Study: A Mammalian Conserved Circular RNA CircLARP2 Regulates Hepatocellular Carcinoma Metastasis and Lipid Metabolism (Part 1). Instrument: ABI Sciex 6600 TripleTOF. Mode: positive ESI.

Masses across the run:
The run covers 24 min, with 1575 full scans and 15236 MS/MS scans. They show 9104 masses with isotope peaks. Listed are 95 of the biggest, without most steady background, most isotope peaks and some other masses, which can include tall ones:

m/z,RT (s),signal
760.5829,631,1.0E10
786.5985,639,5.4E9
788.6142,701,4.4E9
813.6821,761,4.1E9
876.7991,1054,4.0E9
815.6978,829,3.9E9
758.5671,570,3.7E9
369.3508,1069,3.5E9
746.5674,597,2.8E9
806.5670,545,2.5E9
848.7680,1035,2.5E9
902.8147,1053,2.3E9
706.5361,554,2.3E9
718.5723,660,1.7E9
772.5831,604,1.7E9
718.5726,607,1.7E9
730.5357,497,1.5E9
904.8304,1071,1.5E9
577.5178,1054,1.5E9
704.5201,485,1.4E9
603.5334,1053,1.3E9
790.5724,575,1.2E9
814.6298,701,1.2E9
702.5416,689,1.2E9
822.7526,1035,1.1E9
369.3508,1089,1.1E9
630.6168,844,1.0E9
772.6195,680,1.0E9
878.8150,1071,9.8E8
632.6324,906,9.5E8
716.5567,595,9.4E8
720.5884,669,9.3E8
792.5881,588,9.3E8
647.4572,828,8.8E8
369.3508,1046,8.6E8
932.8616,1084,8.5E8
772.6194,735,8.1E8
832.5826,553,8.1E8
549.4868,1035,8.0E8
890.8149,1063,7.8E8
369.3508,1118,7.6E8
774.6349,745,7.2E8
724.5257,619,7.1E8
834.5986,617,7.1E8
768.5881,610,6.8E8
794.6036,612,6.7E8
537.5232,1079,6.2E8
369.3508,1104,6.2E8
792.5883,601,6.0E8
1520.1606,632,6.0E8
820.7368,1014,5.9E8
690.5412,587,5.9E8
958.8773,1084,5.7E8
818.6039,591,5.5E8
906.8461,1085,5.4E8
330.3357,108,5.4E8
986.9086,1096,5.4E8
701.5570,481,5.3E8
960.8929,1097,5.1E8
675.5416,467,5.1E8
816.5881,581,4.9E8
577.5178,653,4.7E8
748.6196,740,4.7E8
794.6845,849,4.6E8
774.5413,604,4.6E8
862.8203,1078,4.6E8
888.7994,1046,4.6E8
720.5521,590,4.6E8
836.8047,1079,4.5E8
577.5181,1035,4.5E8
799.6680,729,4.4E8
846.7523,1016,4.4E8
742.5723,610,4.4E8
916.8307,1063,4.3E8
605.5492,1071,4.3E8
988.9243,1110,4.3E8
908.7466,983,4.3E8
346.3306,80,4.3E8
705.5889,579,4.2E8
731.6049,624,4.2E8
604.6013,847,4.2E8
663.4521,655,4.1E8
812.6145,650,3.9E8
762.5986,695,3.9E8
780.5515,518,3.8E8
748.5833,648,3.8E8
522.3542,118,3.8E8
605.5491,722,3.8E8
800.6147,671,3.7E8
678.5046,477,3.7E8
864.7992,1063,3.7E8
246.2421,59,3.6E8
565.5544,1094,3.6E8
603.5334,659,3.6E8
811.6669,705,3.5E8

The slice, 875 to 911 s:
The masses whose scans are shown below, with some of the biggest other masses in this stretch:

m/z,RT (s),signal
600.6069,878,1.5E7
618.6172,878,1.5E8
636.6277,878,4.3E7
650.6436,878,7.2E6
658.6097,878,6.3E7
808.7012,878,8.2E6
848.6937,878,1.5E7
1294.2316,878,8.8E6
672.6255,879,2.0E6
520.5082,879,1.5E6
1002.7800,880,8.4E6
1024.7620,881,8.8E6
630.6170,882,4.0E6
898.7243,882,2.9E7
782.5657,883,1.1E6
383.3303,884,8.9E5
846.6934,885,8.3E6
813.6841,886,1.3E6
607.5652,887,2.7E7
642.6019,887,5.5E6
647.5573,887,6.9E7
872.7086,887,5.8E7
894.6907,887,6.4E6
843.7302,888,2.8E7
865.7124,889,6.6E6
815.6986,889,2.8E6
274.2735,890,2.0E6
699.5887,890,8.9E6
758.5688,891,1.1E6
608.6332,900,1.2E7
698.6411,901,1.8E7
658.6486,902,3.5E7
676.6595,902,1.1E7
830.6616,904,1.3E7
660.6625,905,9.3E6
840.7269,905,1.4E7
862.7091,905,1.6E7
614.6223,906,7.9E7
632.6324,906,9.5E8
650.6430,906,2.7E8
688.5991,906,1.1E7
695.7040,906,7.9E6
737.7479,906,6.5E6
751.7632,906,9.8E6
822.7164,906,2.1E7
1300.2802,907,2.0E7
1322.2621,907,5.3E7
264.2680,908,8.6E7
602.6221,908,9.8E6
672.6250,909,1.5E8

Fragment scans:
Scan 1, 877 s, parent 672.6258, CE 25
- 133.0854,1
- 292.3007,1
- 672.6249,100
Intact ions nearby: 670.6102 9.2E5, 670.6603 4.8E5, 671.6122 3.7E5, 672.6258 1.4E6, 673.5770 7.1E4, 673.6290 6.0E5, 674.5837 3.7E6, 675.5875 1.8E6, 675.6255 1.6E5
[M+Na]+ of Cer 42:1;O2, C42H83NO3. This ion alone may not settle the call.
Annotated peaks:
672.6249: precursor
292.3007: C20H38N+

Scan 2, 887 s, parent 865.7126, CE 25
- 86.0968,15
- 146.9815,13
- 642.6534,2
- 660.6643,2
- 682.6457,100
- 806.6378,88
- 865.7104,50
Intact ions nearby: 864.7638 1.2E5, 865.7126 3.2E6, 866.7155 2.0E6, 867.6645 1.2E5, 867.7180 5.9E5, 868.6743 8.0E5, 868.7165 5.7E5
Tentatively the lipid SM 44:1;O2 (C49H99N2O6P, [M+Na]+).
Annotated peaks:
865.7104: precursor
682.6457: C44H85NNaO2+ (C5H14NO4P lost)
146.9815: C2H5NaO4P+
86.0968: C5H12N+

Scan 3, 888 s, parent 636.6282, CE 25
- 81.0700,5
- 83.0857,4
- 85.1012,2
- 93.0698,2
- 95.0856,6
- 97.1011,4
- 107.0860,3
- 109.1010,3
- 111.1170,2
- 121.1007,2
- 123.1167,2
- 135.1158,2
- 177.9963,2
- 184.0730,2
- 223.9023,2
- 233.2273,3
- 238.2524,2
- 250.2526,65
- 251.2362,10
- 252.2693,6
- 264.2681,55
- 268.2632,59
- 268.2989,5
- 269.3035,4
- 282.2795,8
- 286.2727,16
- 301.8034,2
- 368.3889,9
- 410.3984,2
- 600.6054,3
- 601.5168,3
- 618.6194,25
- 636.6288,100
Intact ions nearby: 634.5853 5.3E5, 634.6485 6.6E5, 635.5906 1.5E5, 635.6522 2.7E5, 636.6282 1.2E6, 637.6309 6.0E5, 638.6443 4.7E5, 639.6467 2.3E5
Cer 41:1;O2, C41H81NO3, [M+H]+; ceramide by its class-specific fragments. Only the total of carbons and double bonds is known.
Annotated peaks:
636.6288: precursor
618.6194: C41H80NO2+ (H2O lost)
368.3889: C24H50NO+
282.2795: C18H36NO+
268.2632: C17H34NO+
264.2681: C18H34N+
252.2693: C17H34N+
251.2362: C17H31O+
250.2526: C17H32N+
233.2273: C17H29+
109.1010: C8H13+
107.0860: C8H11+
97.1011: C7H13+
95.0856: C7H11+
83.0857: C6H11+
81.0700: C6H9+

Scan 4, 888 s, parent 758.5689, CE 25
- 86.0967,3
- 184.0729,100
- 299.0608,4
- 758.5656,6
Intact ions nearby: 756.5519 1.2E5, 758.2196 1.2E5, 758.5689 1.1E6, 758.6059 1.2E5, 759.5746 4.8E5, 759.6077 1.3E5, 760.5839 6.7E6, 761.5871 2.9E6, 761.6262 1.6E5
Fragments are those of a phosphatidylcholine. Mass fits PC 34:2, C42H80NO8P, as [M+H]+. Only the total of carbons and double bonds is known.
Annotated peaks:
758.5656: precursor
184.0729: C5H15NO4P+

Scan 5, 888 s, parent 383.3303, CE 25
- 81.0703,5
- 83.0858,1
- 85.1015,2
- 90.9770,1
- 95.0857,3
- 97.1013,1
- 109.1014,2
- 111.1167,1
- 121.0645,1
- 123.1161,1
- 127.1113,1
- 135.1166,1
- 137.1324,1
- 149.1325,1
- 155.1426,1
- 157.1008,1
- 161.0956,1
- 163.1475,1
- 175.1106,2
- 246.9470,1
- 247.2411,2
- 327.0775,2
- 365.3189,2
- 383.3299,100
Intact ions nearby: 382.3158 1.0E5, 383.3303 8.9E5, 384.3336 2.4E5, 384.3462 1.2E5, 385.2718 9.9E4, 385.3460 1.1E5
Ion formula C27H43O+; adduct and structure open. Class: Steroids and steroid derivatives.
Annotated peaks:
383.3299: precursor
163.1475: C12H19+
161.0956: C11H13O+
157.1008: C12H13+
155.1426: C10H19O+
149.1325: C11H17+
137.1324: C10H17+
135.1166: C10H15+
127.1113: C8H15O+
123.1161: C9H15+
121.0645: C8H9O+
111.1167: C8H15+
109.1014: C8H13+
97.1013: C7H13+
95.0857: C7H11+
85.1015: C6H13+
83.0858: C6H11+
81.0703: C6H9+
Possible structures (probability):
15% 3,5-cholestadien-7-one, CC(C)CCCC(C)C1CCC2C3C(=O)C=C4C=CCCC4(C)C3CCC12C as [M+H]+
15% Cholest-4,6-Dien-3-One, CC(C)CCCC(C)C1CCC2C3C=CC4=CC(=O)CCC4(C)C3CCC12C as [M+H]+
4% CC(C)CCCC(C)C1CCC2C3C(C=O)=C4C=CCCC4(C)C3CCC12C as [M+H]+
4% 7-Oxocholesterol, CC(C)CCCC(C)C1CCC2C3C(=O)C=C4CC(O)CCC4(C)C3CCC12C as [M+H-H2O]+
62% other

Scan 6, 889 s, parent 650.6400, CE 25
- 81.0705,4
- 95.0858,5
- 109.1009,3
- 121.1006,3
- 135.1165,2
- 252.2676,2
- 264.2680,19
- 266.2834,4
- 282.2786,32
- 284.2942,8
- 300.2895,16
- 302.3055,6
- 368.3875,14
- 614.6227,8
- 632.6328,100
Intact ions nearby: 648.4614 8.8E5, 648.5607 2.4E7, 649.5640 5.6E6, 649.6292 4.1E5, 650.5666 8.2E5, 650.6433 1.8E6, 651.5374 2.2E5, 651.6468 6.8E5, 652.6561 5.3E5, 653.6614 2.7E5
[M+H]+ of Cer 42:1;O2, C42H83NO3.
Annotated peaks:
632.6328: C42H82NO2+ (H2O lost)
614.6227: C42H80NO+ (2 H2O lost)
302.3055: C18H40NO2+
300.2895: C18H38NO2+
284.2942: C18H38NO+
282.2786: C18H36NO+
264.2680: C18H34N+
95.0858: C7H11+

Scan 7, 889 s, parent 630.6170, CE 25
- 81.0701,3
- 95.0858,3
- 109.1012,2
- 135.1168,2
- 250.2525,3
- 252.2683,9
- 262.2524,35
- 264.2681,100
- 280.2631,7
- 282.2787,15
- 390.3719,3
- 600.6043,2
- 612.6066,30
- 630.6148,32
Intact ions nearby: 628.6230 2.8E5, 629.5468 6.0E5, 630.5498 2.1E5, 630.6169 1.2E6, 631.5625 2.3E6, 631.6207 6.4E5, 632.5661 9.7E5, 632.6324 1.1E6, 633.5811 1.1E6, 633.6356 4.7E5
Level 3: Cer 42:2;O2 | C42H81NO3 | [M+H-H2O]+. Only the total of carbons and double bonds is known.
Annotated peaks:
630.6148: precursor
612.6066: C42H78NO+ (H2O lost)
282.2787: C18H36NO+
280.2631: C18H34NO+
264.2681: C18H34N+
262.2524: C18H32N+
252.2683: C17H34N+

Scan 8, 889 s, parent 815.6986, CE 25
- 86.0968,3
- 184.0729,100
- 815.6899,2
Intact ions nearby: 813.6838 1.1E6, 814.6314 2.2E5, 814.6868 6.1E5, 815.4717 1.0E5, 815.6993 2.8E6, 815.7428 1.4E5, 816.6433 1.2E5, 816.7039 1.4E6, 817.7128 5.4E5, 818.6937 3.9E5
Ion C47H96N2O6P+, likely [M+H]+ of C47H95N2O6P; structure open. Class: Sphingolipids.
Annotated peaks:
184.0729: C5H15NO4P+

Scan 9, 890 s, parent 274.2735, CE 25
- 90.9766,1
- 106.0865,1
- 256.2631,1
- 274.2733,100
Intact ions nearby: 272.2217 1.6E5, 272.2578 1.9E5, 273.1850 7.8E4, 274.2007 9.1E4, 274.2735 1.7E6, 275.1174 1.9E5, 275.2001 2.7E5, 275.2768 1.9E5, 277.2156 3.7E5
Ion formula C16H36NO2+; adduct and structure open.
Annotated peaks:
274.2733: precursor
256.2631: C16H34NO+ (H2O lost)
106.0865: C4H12NO2+ (C12H24 lost)

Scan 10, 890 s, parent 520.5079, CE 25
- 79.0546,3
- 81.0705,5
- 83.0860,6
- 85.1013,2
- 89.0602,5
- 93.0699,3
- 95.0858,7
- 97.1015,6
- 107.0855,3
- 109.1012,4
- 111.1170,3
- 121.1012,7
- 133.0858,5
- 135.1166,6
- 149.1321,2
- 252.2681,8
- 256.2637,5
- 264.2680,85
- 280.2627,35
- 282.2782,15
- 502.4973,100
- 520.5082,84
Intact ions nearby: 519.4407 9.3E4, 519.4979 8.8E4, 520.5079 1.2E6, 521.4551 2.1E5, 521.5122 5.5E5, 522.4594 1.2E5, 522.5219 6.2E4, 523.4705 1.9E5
The fragments point to ceramide: Cer 18:1;O2/16:0, C34H67NO3, [M+H-H2O]+. Double-bond positions are not determined.
Annotated peaks:
520.5082: precursor
502.4973: C34H64NO+ (H2O lost)
264.2680: C18H34N+
256.2637: C16H34NO+
252.2681: C17H34N+
135.1166: C10H15+
121.1012: C9H13+
97.1015: C7H13+
95.0858: C7H11+
83.0860: C6H11+
81.0705: C6H9+

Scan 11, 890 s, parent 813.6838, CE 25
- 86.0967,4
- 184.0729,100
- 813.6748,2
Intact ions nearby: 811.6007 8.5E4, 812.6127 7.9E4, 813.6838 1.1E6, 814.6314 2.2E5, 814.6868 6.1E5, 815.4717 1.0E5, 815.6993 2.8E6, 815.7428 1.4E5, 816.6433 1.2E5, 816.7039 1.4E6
[M+H]+ of SM 42:2;O2, C47H93N2O6P (rule-based lipid annotation). Sum composition; the individual chains are not resolved.
Annotated peaks:
184.0729: C5H15NO4P+

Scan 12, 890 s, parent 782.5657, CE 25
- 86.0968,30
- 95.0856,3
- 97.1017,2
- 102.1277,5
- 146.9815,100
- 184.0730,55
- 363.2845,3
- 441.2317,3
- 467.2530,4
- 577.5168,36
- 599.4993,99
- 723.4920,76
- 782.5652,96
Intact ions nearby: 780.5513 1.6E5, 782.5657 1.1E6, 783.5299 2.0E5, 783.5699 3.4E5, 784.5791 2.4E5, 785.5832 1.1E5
[M+Na]+ of PC 34:1, C42H82NO8P.
Annotated peaks:
782.5652: precursor
723.4920: C39H73NaO8P+ (C3H9N lost)
577.5168: C35H70NaO4+
467.2530: C23H41NaO6P+
146.9815: C2H5NaO4P+
102.1277: C6H16N+
86.0968: C5H12N+

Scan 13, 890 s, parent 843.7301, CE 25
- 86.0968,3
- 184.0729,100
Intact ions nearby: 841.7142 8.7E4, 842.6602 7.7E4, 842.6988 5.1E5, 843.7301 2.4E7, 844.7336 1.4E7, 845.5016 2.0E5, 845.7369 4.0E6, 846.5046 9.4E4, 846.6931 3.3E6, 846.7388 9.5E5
Comes out with scan 2, and together they fit one molecule, C49H99N2O6P, as [M+Na]+ there and [M+H]+ here. That would make the ion C49H100N2O6P+.
Annotated peaks:
184.0729: C5H15NO4P+

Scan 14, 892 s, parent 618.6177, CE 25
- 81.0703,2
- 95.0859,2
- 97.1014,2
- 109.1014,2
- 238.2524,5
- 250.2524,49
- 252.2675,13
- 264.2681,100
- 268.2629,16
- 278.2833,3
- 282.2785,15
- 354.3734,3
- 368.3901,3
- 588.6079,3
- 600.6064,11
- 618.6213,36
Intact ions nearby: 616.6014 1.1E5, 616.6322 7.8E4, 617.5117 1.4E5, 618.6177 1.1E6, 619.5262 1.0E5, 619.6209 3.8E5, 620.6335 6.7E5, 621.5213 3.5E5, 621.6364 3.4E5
Comes out with scan 3, and the two masses fit one molecule, C41H81NO3, as [M+H]+ there and [M+H-H2O]+ here. Cer 41:1;O2, C41H81NO3, [M+H-H2O]+; ceramide by its class-specific fragments. Sum composition; the individual chains are not resolved.
Annotated peaks:
618.6213: precursor
600.6064: C41H78NO+ (H2O lost)
282.2785: C18H36NO+
268.2629: C17H34NO+
264.2681: C18H34N+
250.2524: C17H32N+
238.2524: C16H32N+

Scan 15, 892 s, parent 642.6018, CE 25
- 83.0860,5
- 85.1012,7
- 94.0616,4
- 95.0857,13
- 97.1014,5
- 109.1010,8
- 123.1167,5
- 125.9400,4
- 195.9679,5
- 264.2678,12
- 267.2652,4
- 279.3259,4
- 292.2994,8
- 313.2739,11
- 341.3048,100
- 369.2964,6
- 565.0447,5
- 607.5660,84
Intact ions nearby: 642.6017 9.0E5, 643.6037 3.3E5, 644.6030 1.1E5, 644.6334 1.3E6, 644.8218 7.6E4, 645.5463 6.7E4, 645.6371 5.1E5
Fragments are those of a diacylglycerol. Mass fits DG 18:0_18:0, C39H76O5, as [M+NH4]+. The spectrum gives chain length, not branching or attachment site.
Annotated peaks:
607.5660: C39H75O4+ (H2O + NH3 lost)
341.3048: C21H41O3+
313.2739: C19H37O3+
292.2994: C20H38N+
123.1167: C9H15+
109.1010: C8H13+
97.1014: C7H13+
95.0857: C7H11+
85.1012: C6H13+
83.0860: C6H11+

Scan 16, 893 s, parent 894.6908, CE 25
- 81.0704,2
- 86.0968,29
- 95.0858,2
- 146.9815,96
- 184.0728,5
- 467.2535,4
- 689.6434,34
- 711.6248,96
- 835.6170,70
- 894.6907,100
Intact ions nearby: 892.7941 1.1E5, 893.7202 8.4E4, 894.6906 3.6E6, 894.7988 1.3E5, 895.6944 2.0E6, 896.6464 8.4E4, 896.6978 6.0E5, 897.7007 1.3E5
[M+Na]+ of PC 42:1, C50H98NO8P. This ion alone may not settle the call.
Annotated peaks:
894.6907: precursor
835.6170: C47H89NaO8P+ (C3H9N lost)
711.6248: C45H84NaO4+ (C5H14NO4P lost)
467.2535: C23H41NaO6P+
146.9815: C2H5NaO4P+
86.0968: C5H12N+

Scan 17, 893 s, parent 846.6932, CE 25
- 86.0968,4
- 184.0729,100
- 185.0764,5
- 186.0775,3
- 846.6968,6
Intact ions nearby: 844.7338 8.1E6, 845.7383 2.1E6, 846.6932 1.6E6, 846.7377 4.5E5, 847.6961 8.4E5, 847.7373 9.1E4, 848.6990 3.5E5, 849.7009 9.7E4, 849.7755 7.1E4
Fragments are those of a phosphatidylcholine. Mass fits PC 40:0, C48H96NO8P, as [M+H]+.
Annotated peaks:
846.6968: precursor
184.0729: C5H15NO4P+

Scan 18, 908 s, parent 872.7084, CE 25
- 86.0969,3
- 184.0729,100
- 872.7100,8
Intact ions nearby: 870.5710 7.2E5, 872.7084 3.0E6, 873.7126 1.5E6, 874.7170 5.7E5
This mass peaks at the same time as that of scan 16, and the two masses fit one molecule, C50H98NO8P, as [M+Na]+ there and [M+H]+ here. The ion is then C50H99NO8P+.
Annotated peaks:
872.7100: precursor
184.0729: C5H15NO4P+

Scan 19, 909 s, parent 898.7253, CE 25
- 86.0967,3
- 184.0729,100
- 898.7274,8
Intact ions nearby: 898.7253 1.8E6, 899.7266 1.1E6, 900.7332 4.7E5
Ion C52H101NO8P+, likely [M+H]+ of C52H100NO8P; structure open. Class: Glycerophospholipids.
Annotated peaks:
898.7274: precursor
184.0729: C5H15NO4P+

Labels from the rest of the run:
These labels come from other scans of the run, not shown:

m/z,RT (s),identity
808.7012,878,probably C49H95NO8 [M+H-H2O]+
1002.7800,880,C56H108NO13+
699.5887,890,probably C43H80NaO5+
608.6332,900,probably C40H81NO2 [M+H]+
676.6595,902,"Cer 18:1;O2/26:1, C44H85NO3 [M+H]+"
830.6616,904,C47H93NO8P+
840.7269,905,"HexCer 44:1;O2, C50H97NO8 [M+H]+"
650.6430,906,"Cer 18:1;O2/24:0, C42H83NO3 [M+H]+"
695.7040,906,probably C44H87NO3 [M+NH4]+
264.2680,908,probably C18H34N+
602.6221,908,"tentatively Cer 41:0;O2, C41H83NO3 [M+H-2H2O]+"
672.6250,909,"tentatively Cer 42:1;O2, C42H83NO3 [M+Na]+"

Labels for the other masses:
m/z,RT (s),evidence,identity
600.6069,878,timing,probably [M+H-2H2O]+ of the molecule that gives 636.6277 (Cer 41:1;O2)
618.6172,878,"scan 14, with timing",probably [M+H-H2O]+ of the molecule that gives 636.6277 (Cer 41:1;O2)
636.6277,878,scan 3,"Cer 41:1;O2, C41H81NO3 [M+H]+"
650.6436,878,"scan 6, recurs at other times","Cer 42:1;O2, C42H83NO3 [M+H]+ (perhaps background, or a peak's tail)"
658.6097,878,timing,probably [M+Na]+ of the molecule that gives 636.6277 (Cer 41:1;O2)
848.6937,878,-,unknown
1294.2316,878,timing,probably [2M+Na]+ of the molecule that gives 636.6277 (Cer 41:1;O2)
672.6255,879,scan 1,"likely Cer 42:1;O2, C42H83NO3 [M+Na]+"
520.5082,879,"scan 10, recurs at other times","Cer 18:1;O2/16:0, C34H67NO3 [M+H-H2O]+ (perhaps background, or a peak's tail)"
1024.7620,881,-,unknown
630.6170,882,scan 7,"Cer 42:2;O2, C42H81NO3 [M+H-H2O]+"
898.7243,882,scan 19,probably C52H100NO8P [M+H]+
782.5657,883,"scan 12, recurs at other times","PC 34:1, C42H82NO8P [M+Na]+ (perhaps background, or a peak's tail)"
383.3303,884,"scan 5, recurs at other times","C27H43O+ (perhaps background, or a peak's tail)"
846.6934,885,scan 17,"PC 40:0, C48H96NO8P [M+H]+"
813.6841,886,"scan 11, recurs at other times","SM 42:2;O2, C47H93N2O6P [M+H]+ (perhaps background, or a peak's tail)"
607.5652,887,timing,probably [M+H-H2O]+ of the molecule that gives 642.6019 (DG 18:0_18:0)
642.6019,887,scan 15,"DG 18:0_18:0, C39H76O5 [M+NH4]+"
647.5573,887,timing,probably [M+Na]+ of the molecule that gives 642.6019 (DG 18:0_18:0)
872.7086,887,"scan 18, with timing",probably [M+H]+ of the molecule that gives 894.6907 (likely PC 42:1)
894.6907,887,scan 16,"likely PC 42:1, C50H98NO8P [M+Na]+"
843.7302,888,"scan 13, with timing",probably [M+H]+ of the molecule that gives 865.7124 (tentatively SM 44:1;O2)
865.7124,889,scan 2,"tentatively SM 44:1;O2, C49H99N2O6P [M+Na]+"
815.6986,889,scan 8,probably C47H95N2O6P [M+H]+
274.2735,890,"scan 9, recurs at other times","C16H36NO2+ (perhaps background, or a peak's tail)"
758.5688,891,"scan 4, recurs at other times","PC 34:2, C42H80NO8P [M+H]+ (perhaps background, or a peak's tail)"
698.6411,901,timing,probably [M+Na]+ of the molecule that gives 676.6595 (Cer 18:1;O2/26:1)
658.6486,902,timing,probably [M+H-H2O]+ of the molecule that gives 676.6595 (Cer 18:1;O2/26:1)
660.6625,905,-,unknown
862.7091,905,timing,probably [M+Na]+ of the molecule that gives 840.7269 (HexCer 44:1;O2)
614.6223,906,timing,probably [M+H-2H2O]+ of the molecule that gives 650.6430 (Cer 18:1;O2/24:0)
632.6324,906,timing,probably [M+H-H2O]+ of the molecule that gives 650.6430 (Cer 18:1;O2/24:0)
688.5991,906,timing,probably [M+K]+ of the molecule that gives 650.6430 (Cer 18:1;O2/24:0)
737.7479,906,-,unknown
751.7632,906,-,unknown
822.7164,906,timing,probably [M+H-H2O]+ of the molecule that gives 840.7269 (HexCer 44:1;O2)
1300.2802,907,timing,probably [2M+H]+ of the molecule that gives 650.6430 (Cer 18:1;O2/24:0)
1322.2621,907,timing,probably [2M+Na]+ of the molecule that gives 650.6430 (Cer 18:1;O2/24:0)

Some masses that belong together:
- At 878 s, 5 masses probably come from one molecule, Cer 41:1;O2 (C41H81NO3): 636.6277 [M+H]+, 658.6097 [M+Na]+, 618.6172 [M+H-H2O]+, 600.6069 [M+H-2H2O]+ and 1294.2316 [2M+Na]+.
- At 887 s, 2 masses probably come from one molecule, likely PC 42:1 (C50H98NO8P): 894.6907 [M+Na]+ and 872.7086 [M+H]+.
- At 887 s, 3 masses probably come from one molecule, DG 18:0_18:0 (C39H76O5): 642.6019 [M+NH4]+, 647.5573 [M+Na]+ and 607.5652 [M+H-H2O]+.
- At 889 s, 2 masses probably come from one molecule, tentatively SM 44:1;O2 (C49H99N2O6P): 865.7124 [M+Na]+ and 843.7302 [M+H]+.
- At 902 s, 3 masses probably come from one molecule, Cer 18:1;O2/26:1 (C44H85NO3): 676.6595 [M+H]+, 698.6411 [M+Na]+ and 658.6486 [M+H-H2O]+.
- At 905 s, 3 masses probably come from one molecule, HexCer 44:1;O2 (C50H97NO8): 840.7269 [M+H]+, 862.7091 [M+Na]+ and 822.7164 [M+H-H2O]+.
- At 906 s, 6 masses probably come from one molecule, Cer 18:1;O2/24:0 (C42H83NO3): 650.6430 [M+H]+, 688.5991 [M+K]+, 632.6324 [M+H-H2O]+, 614.6223 [M+H-2H2O]+, 1300.2802 [2M+H]+ and 1322.2621 [2M+Na]+.